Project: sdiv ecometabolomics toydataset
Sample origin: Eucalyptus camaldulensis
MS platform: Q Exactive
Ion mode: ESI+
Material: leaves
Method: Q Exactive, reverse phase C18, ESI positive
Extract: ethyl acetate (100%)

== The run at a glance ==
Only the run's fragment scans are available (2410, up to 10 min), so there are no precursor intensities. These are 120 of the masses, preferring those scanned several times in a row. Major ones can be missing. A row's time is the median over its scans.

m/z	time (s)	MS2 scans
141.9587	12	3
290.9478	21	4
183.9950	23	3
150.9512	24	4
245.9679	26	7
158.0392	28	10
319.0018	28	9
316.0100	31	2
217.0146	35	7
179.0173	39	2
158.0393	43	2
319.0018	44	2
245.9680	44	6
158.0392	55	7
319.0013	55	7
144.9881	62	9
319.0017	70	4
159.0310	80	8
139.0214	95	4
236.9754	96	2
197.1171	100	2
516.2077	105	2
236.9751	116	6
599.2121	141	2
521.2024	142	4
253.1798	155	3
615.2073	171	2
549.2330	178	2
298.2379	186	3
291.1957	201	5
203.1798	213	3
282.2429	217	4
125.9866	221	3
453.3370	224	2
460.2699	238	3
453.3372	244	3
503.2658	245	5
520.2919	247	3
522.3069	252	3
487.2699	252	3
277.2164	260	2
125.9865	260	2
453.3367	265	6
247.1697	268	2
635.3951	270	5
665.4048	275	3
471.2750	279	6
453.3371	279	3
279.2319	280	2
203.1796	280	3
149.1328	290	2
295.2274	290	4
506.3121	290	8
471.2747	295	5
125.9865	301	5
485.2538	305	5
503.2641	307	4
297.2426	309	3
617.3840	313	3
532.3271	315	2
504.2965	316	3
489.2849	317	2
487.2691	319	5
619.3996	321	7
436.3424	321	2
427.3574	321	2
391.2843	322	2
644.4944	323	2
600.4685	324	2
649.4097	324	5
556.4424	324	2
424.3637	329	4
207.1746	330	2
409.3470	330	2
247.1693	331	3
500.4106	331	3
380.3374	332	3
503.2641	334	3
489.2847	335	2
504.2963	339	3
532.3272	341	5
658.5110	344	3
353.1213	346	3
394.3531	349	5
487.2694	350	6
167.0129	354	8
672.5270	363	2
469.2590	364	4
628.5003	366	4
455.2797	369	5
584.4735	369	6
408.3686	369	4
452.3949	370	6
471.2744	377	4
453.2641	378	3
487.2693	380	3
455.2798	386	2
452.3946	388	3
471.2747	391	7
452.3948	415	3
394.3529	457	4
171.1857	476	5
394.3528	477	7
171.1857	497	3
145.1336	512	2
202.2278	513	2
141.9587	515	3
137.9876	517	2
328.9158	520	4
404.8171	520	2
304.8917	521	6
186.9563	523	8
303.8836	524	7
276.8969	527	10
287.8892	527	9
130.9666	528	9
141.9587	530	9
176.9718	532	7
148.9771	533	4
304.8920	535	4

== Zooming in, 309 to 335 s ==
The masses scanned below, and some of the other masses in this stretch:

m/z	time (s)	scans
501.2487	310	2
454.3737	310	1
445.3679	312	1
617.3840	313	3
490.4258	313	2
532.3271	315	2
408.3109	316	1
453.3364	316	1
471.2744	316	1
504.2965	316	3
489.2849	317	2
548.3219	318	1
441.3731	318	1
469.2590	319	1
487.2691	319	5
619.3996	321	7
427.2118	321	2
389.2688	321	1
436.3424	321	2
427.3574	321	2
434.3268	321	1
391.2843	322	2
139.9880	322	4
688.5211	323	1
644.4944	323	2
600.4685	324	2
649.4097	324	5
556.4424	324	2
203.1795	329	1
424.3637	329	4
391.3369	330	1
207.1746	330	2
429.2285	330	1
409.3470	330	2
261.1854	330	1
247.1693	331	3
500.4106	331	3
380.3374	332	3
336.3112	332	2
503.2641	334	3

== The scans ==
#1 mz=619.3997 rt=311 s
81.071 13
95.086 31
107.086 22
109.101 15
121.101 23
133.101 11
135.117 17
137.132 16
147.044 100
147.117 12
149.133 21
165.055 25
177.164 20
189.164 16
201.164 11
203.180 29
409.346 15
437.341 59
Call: [M+H]+ of C39H54O6; a weak lead is 3-O-cis-Coumaroylmaslinic acid, CC1(C)CCC2(C(=O)O)CCC3(C)C(=CCC4C5(C)CC(O)C(OC(=O)C=Cc6ccc(O)cc6)C(C)(C)C5CCC43C)C2C1 or something close to it.
Chance of each structure for C39H54O6 [M+H]+: 0.12 3-O-cis-Coumaroylmaslinic acid, CC1(C)CCC2(C(=O)O)CCC3(C)C(=CCC4C5(C)CC(O)C(OC(=O)C=Cc6ccc(O)cc6)C(C)(C)C5CCC43C)C2C1 | 0.07 CC1CCC2(C(=O)O)CCC3(C)C(=CCC4C5(C)CC(O)C(OC(=O)C=Cc6ccc(O)cc6)C(C)(C)C5CCC43C)C2C1C | 0.03 coumaroylhederagenin, CC1(C)CCC2(C(=O)O)CCC3(C)C(=CCC4C5(C)CCC(O)C(C)(COC(=O)C=Cc6ccc(O)cc6)C5CCC43C)C2C1 | 0.78 not listed
Annotated peaks: 437.341: C30H45O2+ | 409.346: C29H45O+ | 203.180: C15H23+ | 201.164: C15H21+ | 189.164: C14H21+ | 177.164: C13H21+ | 165.055: C9H9O3+ | 149.133: C11H17+ | 147.117: C11H15+ | 147.044: C9H7O2+ | 137.132: C10H17+ | 135.117: C10H15+ | 133.101: C10H13+ | 121.101: C9H13+ | 109.101: C8H13+ | 107.086: C8H11+ | 95.086: C7H11+ | 81.071: C6H9+

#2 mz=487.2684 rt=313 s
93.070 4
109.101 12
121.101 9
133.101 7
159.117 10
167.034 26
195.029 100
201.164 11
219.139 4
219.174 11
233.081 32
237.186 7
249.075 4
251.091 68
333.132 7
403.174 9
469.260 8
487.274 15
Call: C28H39O7+; most likely C28H38O7 as [M+H]+. No structure assigned.
Chance of each structure for C28H38O7 [M+H]+: 0.25 Macrocarpal N, CC(=O)CCC1C(C2C(=O)CCC2(C)C(CC(C)C)c2c(O)c(C=O)c(O)c(C=O)c2O)C1(C)C | 0.07 CC(C)CC1c2c(O)c(C=O)c(O)c(C=O)c2OC2C3C(=CCC12C)C(C)(O)CCC3C(C)(C)O | 0.04 Eucalyptal B, C=C1CCC(C(C)(C)O)C2C3Oc4c(C=O)c(O)c(C=O)c(O)c4C(CC(C)C)C3(C)CCC12O | 0.03 CC(=O)C12C=C(C(C)C)CCC1(C)C(C(CC(C)C)c1c(O)c(C=O)c(O)c(C=O)c1O)CC2O | 0.61 not listed
Annotated peaks: 487.274: precursor | 469.260: C28H37O6+ (loss of H2O) | 251.091: C13H15O5+ | 237.186: C15H25O2+ | 233.081: C13H13O4+ | 219.174: C15H23O+ | 219.139: C14H19O2+ | 201.164: C15H21+ | 195.029: C9H7O5+ | 167.034: C8H7O4+ | 159.117: C12H15+ | 133.101: C10H13+ | 121.101: C9H13+ | 109.101: C8H13+ | 93.070: C7H9+

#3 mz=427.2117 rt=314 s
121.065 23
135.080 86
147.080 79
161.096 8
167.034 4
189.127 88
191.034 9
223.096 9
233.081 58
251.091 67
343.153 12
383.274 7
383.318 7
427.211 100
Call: Best ion formula, uncertain: C25H31O6+.
Chance of each structure for C25H30O6 [M+H]+: 0.12 COC(=O)C1CC2(C)C(C(=O)COC(C)=O)=CCC2C2CCC3=CC(=O)C=CC3(C)C12 | 0.09 CCOC(=O)Oc1ccc(C2(c3ccc(OC(=O)OC)c(C)c3)CCCCC2)cc1C | 0.07 CC(=O)OC(OC(C)=O)C(=O)C1=CCC2C3CCC4=CC(=O)C=CC4(C)C3CCC12C | 0.72 not listed
Annotated peaks: 427.211: precursor | 251.091: C13H15O5+ | 233.081: C13H13O4+ | 223.096: C12H15O4+ | 191.034: C10H7O4+ | 189.127: C13H17O+ | 167.034: C8H7O4+ | 161.096: C11H13O+ | 147.080: C10H11O+ | 135.080: C9H11O+ | 121.065: C8H9O+

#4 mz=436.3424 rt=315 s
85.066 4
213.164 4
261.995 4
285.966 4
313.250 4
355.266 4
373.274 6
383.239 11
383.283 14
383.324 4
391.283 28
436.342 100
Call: Best ion formula, uncertain: C26H46NO4+.

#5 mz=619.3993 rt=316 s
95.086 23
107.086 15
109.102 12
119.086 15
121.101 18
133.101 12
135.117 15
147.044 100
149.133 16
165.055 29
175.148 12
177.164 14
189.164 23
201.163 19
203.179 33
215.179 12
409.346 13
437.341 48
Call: [M+H]+ of C39H54O6; a weak lead is 3-O-cis-Coumaroylmaslinic acid, CC1(C)CCC2(C(=O)O)CCC3(C)C(=CCC4C5(C)CC(O)C(OC(=O)C=Cc6ccc(O)cc6)C(C)(C)C5CCC43C)C2C1 or something close to it.
Chance of each structure for C39H54O6 [M+H]+: 0.17 3-O-cis-Coumaroylmaslinic acid, CC1(C)CCC2(C(=O)O)CCC3(C)C(=CCC4C5(C)CC(O)C(OC(=O)C=Cc6ccc(O)cc6)C(C)(C)C5CCC43C)C2C1 | 0.09 CC1CCC2(C(=O)O)CCC3(C)C(=CCC4C5(C)CC(O)C(OC(=O)C=Cc6ccc(O)cc6)C(C)(C)C5CCC43C)C2C1C | 0.74 not listed
Annotated peaks: 437.341: C30H45O2+ | 409.346: C29H45O+ | 215.179: C16H23+ | 203.179: C15H23+ | 201.163: C15H21+ | 189.164: C14H21+ | 177.164: C13H21+ | 175.148: C13H19+ | 165.055: C9H9O3+ | 149.133: C11H17+ | 147.044: C9H7O2+ | 135.117: C10H15+ | 133.101: C10H13+ | 121.101: C9H13+ | 119.086: C9H11+ | 109.102: C8H13+ | 107.086: C8H11+ | 95.086: C7H11+

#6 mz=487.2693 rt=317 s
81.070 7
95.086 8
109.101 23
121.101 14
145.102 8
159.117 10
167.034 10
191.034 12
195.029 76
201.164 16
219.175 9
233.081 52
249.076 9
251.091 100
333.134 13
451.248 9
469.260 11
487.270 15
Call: The ion is C28H39O7+.
Annotated peaks: 487.270: precursor | 469.260: C28H37O6+ (loss of H2O) | 451.248: C28H35O5+ (loss of 2 H2O) | 333.134: C18H21O6+ | 251.091: C13H15O5+ | 249.076: C13H13O5+ | 233.081: C13H13O4+ | 219.175: C15H23O+ | 201.164: C15H21+ | 195.029: C9H7O5+ | 191.034: C10H7O4+ | 167.034: C8H7O4+ | 159.117: C12H15+ | 145.102: C11H13+ | 121.101: C9H13+ | 109.101: C8H13+ | 95.086: C7H11+ | 81.070: C6H9+

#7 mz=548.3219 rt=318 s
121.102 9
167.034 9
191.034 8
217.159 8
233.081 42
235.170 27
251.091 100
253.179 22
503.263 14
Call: Best ion formula, uncertain: C30H46NO8+.
Annotated peaks: 503.263: C28H39O8+ (loss of C2H7N) | 253.179: C15H25O3+ | 251.091: C13H15O5+ | 235.170: C15H23O2+ | 233.081: C13H13O4+ | 217.159: C15H21O+ | 191.034: C10H7O4+ | 167.034: C8H7O4+ | 121.102: C9H13+

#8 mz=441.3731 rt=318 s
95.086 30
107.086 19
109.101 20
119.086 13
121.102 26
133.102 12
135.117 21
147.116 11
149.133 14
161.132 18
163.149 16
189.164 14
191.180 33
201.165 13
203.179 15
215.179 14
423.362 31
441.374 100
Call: The ion is C30H49O2+.
Annotated peaks: 441.374: precursor | 423.362: C30H47O+ (loss of H2O) | 215.179: C16H23+ | 203.179: C15H23+ | 201.165: C15H21+ | 191.180: C14H23+ | 189.164: C14H21+ | 163.149: C12H19+ | 161.132: C12H17+ | 149.133: C11H17+ | 147.116: C11H15+ | 135.117: C10H15+ | 133.102: C10H13+ | 121.102: C9H13+ | 119.086: C9H11+ | 109.101: C8H13+ | 107.086: C8H11+ | 95.086: C7H11+

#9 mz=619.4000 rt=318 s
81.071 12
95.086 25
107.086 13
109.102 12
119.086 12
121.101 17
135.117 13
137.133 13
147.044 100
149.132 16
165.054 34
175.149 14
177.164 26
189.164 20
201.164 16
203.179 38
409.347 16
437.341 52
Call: [M+H]+ of C39H54O6; a weak lead is 3-O-cis-Coumaroylmaslinic acid, CC1(C)CCC2(C(=O)O)CCC3(C)C(=CCC4C5(C)CC(O)C(OC(=O)C=Cc6ccc(O)cc6)C(C)(C)C5CCC43C)C2C1 or something close to it.
Chance of each structure for C39H54O6 [M+H]+: 0.12 3-O-cis-Coumaroylmaslinic acid, CC1(C)CCC2(C(=O)O)CCC3(C)C(=CCC4C5(C)CC(O)C(OC(=O)C=Cc6ccc(O)cc6)C(C)(C)C5CCC43C)C2C1 | 0.07 CC1CCC2(C(=O)O)CCC3(C)C(=CCC4C5(C)CC(O)C(OC(=O)C=Cc6ccc(O)cc6)C(C)(C)C5CCC43C)C2C1C | 0.03 coumaroylhederagenin, CC1(C)CCC2(C(=O)O)CCC3(C)C(=CCC4C5(C)CCC(O)C(C)(COC(=O)C=Cc6ccc(O)cc6)C5CCC43C)C2C1 | 0.78 not listed
Annotated peaks: 437.341: C30H45O2+ | 409.347: C29H45O+ | 203.179: C15H23+ | 201.164: C15H21+ | 189.164: C14H21+ | 177.164: C13H21+ | 175.149: C13H19+ | 165.054: C9H9O3+ | 149.132: C11H17+ | 147.044: C9H7O2+ | 137.133: C10H17+ | 135.117: C10H15+ | 121.101: C9H13+ | 119.086: C9H11+ | 109.102: C8H13+ | 107.086: C8H11+ | 95.086: C7H11+ | 81.071: C6H9+

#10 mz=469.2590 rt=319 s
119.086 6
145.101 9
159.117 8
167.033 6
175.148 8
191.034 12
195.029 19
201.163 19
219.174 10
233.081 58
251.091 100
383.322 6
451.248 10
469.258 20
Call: Appears at about the same time as scan 2, and together they fit one molecule, C28H38O7, as [M+H]+ there and [M+H-H2O]+ here. That would make the ion C28H37O6+.
Annotated peaks: 469.258: precursor | 451.248: C28H35O5+ (loss of H2O) | 251.091: C13H15O5+ | 233.081: C13H13O4+ | 219.174: C15H23O+ | 201.163: C15H21+ | 195.029: C9H7O5+ | 191.034: C10H7O4+ | 175.148: C13H19+ | 167.033: C8H7O4+ | 159.117: C12H15+ | 145.101: C11H13+ | 119.086: C9H11+

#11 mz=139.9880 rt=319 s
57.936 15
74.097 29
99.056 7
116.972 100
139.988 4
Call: Likely inorganic or metal-containing ion. A better scan would help confirm this.

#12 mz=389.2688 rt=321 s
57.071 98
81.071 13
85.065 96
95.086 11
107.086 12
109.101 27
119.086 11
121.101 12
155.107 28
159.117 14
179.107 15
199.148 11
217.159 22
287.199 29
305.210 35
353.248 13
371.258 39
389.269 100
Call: The ion is C24H37O4+.
Annotated peaks: 389.269: precursor | 371.258: C24H35O3+ (loss of H2O) | 353.248: C24H33O2+ (loss of 2 H2O) | 217.159: C15H21O+ | 199.148: C15H19+ | 179.107: C11H15O2+ | 159.117: C12H15+ | 155.107: C9H15O2+ | 121.101: C9H13+ | 119.086: C9H11+ | 109.101: C8H13+ | 107.086: C8H11+ | 95.086: C7H11+ | 85.065: C5H9O+ | 81.071: C6H9+ | 57.071: C4H9+

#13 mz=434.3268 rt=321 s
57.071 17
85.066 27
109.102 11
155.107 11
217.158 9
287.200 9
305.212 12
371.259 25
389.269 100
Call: The ion is C26H44NO4+.
Chance of each structure for C26H40O4 [M+NH4]+: 0.11 CCOC(=O)CCC(C)C1CCC2C3CC(=O)C4CC(=O)CCC4(C)C3CCC12C | 0.04 CCOC(=O)CCC(C)C1CCC2C3C(=O)CC4CCCCC4(C)C3CC(=O)C12C | 0.85 not listed
Annotated peaks: 389.269: C24H37O4+ (loss of C2H7N) | 371.259: C24H35O3+ | 305.212: C19H29O3+ | 287.200: C19H27O2+ | 155.107: C9H15O2+ | 109.102: C8H13+ | 85.066: C5H9O+ | 57.071: C4H9+

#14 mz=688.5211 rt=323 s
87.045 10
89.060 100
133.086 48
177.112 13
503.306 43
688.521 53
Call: C34H74NO12+; most likely C34H70O12 as [M+NH4]+. No structure assigned.
Chance of each structure for C34H70O12 [M+NH4]+: 0.36 CCCCCCCCCCCCOCCOCCOCCOCCOCCOCCOCCOCCOCCOCCOCCO | 0.04 CCCCCCCCCCC(C)OCCOCCOCCOCCOCCOCCOCCOCCOCCOCCOCCO (in silico) | 0.60 not listed
Annotated peaks: 688.521: precursor | 503.306: C22H47O12+ | 177.112: C8H17O4+ | 133.086: C6H13O3+ | 89.060: C4H9O2+ | 87.045: C4H7O2+

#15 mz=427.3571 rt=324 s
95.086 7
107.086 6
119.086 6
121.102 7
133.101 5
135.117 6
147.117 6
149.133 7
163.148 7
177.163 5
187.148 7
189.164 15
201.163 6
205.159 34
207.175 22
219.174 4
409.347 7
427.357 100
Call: The ion is C29H47O2+.
Annotated peaks: 427.357: precursor | 409.347: C29H45O+ (loss of H2O) | 219.174: C15H23O+ | 207.175: C14H23O+ | 205.159: C14H21O+ | 201.163: C15H21+ | 189.164: C14H21+ | 187.148: C14H19+ | 177.163: C13H21+ | 163.148: C12H19+ | 149.133: C11H17+ | 147.117: C11H15+ | 135.117: C10H15+ | 133.101: C10H13+ | 121.102: C9H13+ | 119.086: C9H11+ | 107.086: C8H11+ | 95.086: C7H11+

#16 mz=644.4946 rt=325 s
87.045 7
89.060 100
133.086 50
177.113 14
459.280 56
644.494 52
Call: C32H70NO11+; most likely C32H66O11 as [M+NH4]+. No structure assigned.
Chance of each structure for C32H66O11 [M+NH4]+: 0.37 CCCCCCCCCCCCOCCOCCOCCOCCOCCOCCOCCOCCOCCOCCO | 0.06 CC(C)CC(C)CC(CC(C)C)OCCOCCOCCOCCOCCOCCOCCOCCOCCOCCO | 0.04 CCCCCCCCCCC(C)OCCOCCOCCOCCOCCOCCOCCOCCOCCOCCO (in silico) | 0.53 not listed
Annotated peaks: 644.494: precursor | 459.280: C20H43O11+ | 177.113: C8H17O4+ | 133.086: C6H13O3+ | 89.060: C4H9O2+ | 87.045: C4H7O2+

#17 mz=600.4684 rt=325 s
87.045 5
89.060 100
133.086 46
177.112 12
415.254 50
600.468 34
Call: Likely Polidocanol, CCCCCCCCCCCCOCCOCCOCCOCCOCCOCCOCCOCCOCCO or a close isomer (C30H62O10, [M+NH4]+). Likely class: Organooxygen compounds.
Annotated peaks: 600.468: precursor | 415.254: C18H39O10+ | 177.112: C8H17O4+ | 133.086: C6H13O3+ | 89.060: C4H9O2+ | 87.045: C4H7O2+

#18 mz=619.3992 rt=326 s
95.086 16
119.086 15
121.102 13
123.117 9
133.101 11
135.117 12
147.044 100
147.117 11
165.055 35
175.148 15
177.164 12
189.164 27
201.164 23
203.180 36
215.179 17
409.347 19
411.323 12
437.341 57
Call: [M+H]+ of C39H54O6; a weak lead is 3-O-cis-Coumaroylmaslinic acid, CC1(C)CCC2(C(=O)O)CCC3(C)C(=CCC4C5(C)CC(O)C(OC(=O)C=Cc6ccc(O)cc6)C(C)(C)C5CCC43C)C2C1 or something close to it.
Chance of each structure for C39H54O6 [M+H]+: 0.17 3-O-cis-Coumaroylmaslinic acid, CC1(C)CCC2(C(=O)O)CCC3(C)C(=CCC4C5(C)CC(O)C(OC(=O)C=Cc6ccc(O)cc6)C(C)(C)C5CCC43C)C2C1 | 0.09 CC1CCC2(C(=O)O)CCC3(C)C(=CCC4C5(C)CC(O)C(OC(=O)C=Cc6ccc(O)cc6)C(C)(C)C5CCC43C)C2C1C | 0.74 not listed
Annotated peaks: 437.341: C30H45O2+ | 409.347: C29H45O+ | 215.179: C16H23+ | 203.180: C15H23+ | 201.164: C15H21+ | 189.164: C14H21+ | 177.164: C13H21+ | 175.148: C13H19+ | 165.055: C9H9O3+ | 147.117: C11H15+ | 147.044: C9H7O2+ | 135.117: C10H15+ | 133.101: C10H13+ | 123.117: C9H15+ | 121.102: C9H13+ | 119.086: C9H11+ | 95.086: C7H11+

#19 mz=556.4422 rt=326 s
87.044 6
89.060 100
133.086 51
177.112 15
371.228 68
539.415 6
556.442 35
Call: C28H62NO9+; most likely C28H58O9 as [M+NH4]+. No structure assigned. Likely class: Organooxygen compounds.
Chance of each structure for C28H58O9 [M+NH4]+: 0.54 Octaethylene glycol monododecyl ether, CCCCCCCCCCCCOCCOCCOCCOCCOCCOCCOCCOCCO | 0.46 not listed
Annotated peaks: 556.442: precursor | 539.415: C28H59O9+ (loss of NH3) | 371.228: C16H35O9+ | 177.112: C8H17O4+ | 133.086: C6H13O3+ | 89.060: C4H9O2+ | 87.044: C4H7O2+

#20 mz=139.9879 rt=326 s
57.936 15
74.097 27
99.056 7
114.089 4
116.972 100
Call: Likely inorganic or metal-containing ion. A better scan would help confirm this.

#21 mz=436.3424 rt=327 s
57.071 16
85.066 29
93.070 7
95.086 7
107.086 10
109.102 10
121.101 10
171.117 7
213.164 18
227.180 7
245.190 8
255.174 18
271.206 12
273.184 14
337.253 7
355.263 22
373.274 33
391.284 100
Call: C26H46NO4+; most likely C26H42O4 as [M+NH4]+. No structure assigned.
Annotated peaks: 391.284: C24H39O4+ (loss of C2H7N) | 373.274: C24H37O3+ | 355.263: C24H35O2+ | 337.253: C24H33O+ | 245.190: C17H25O+ | 227.180: C17H23+ | 213.164: C16H21+ | 171.117: C13H15+ | 121.101: C9H13+ | 109.102: C8H13+ | 107.086: C8H11+ | 95.086: C7H11+ | 93.070: C7H9+ | 85.066: C5H9O+ | 57.071: C4H9+

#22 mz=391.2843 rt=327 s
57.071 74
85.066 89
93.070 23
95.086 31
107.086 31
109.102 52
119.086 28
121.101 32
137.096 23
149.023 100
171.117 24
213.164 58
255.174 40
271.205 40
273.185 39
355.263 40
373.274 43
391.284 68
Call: The ion is C24H39O4+.
Annotated peaks: 391.284: precursor | 373.274: C24H37O3+ (loss of H2O) | 355.263: C24H35O2+ (loss of 2 H2O) | 273.185: C18H25O2+ | 271.205: C19H27O+ | 213.164: C16H21+ | 171.117: C13H15+ | 149.023: C8H5O3+ | 137.096: C9H13O+ | 121.101: C9H13+ | 119.086: C9H11+ | 109.102: C8H13+ | 107.086: C8H11+ | 95.086: C7H11+ | 93.070: C7H9+ | 85.066: C5H9O+ | 57.071: C4H9+

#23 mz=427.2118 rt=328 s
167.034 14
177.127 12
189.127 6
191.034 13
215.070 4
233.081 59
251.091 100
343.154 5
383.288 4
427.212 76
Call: Best ion formula, uncertain: C25H31O6+.
Annotated peaks: 427.212: precursor | 343.154: C20H23O5+ (loss of C5H8O) | 251.091: C13H15O5+ | 233.081: C13H13O4+ | 215.070: C13H11O3+ | 191.034: C10H7O4+ | 189.127: C13H17O+ | 177.127: C12H17O+ | 167.034: C8H7O4+

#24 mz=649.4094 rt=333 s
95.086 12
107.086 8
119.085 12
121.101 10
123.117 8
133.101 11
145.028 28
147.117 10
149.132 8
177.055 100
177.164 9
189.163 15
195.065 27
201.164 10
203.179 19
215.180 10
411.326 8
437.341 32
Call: [M+H]+ of C40H56O7; a weak lead is Eucalyptolic acid, COc1cc(C=CC(=O)OC2C(O)CC3(C)C(CCC4(C)C3CC=C3C5CC(C)(C)CCC5(C(=O)O)CCC34C)C2(C)C)ccc1O or something close to it. Likely class: Prenol lipids.
Annotated peaks: 437.341: C30H45O2+ | 411.326: C28H43O2+ | 215.180: C16H23+ | 203.179: C15H23+ | 201.164: C15H21+ | 195.065: C10H11O4+ | 189.163: C14H21+ | 177.164: C13H21+ | 177.055: C10H9O3+ | 149.132: C11H17+ | 147.117: C11H15+ | 145.028: C9H5O2+ | 133.101: C10H13+ | 123.117: C9H15+ | 121.101: C9H13+ | 119.085: C9H11+ | 107.086: C8H11+ | 95.086: C7H11+

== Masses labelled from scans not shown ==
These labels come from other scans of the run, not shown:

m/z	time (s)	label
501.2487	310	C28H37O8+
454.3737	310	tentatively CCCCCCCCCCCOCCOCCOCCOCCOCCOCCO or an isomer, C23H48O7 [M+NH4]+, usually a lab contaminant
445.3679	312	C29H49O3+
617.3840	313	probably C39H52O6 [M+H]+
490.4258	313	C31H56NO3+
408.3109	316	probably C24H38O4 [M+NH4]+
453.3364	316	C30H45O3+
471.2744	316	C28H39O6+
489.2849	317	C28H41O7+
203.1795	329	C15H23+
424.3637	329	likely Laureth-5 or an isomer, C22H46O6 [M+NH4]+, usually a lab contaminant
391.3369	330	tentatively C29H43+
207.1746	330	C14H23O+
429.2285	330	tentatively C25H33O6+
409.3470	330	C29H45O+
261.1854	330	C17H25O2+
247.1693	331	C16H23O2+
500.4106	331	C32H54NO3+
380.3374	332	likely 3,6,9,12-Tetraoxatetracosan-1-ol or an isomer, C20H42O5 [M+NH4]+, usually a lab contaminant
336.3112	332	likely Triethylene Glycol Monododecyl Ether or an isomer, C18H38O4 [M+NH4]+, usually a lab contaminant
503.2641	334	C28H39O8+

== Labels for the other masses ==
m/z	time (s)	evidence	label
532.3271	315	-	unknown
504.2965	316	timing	probably [M+NH4]+ of the molecule that gives 487.2691 (C28H38O7)
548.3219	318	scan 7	tentatively C30H46NO8+
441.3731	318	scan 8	C30H49O2+
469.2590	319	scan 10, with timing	probably [M+H-H2O]+ of the molecule that gives 487.2691 (C28H38O7)
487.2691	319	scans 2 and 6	probably C28H38O7 [M+H]+
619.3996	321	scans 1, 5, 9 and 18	tentatively 3-O-cis-Coumaroylmaslinic acid or an isomer, C39H54O6 [M+H]+
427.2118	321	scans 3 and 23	tentatively C25H31O6+
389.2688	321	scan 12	C24H37O4+
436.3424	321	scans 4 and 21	probably C26H42O4 [M+NH4]+
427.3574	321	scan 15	C29H47O2+
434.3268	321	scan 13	C26H44NO4+
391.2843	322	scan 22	C24H39O4+
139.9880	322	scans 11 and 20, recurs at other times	probably an inorganic or metal-containing ion (perhaps background, or a peak's tail)
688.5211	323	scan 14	probably C34H70O12 [M+NH4]+
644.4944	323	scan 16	probably C32H66O11 [M+NH4]+
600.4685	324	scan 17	likely Polidocanol or an isomer, C30H62O10 [M+NH4]+, usually a lab contaminant
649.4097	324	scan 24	tentatively Eucalyptolic acid or an isomer, C40H56O7 [M+H]+
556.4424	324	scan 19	probably C28H58O9 [M+NH4]+

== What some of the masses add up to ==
- At 319 s, 3 masses probably come from one molecule, C28H38O7: 487.2691 [M+H]+, 504.2965 [M+NH4]+ and 469.2590 [M+H-H2O]+.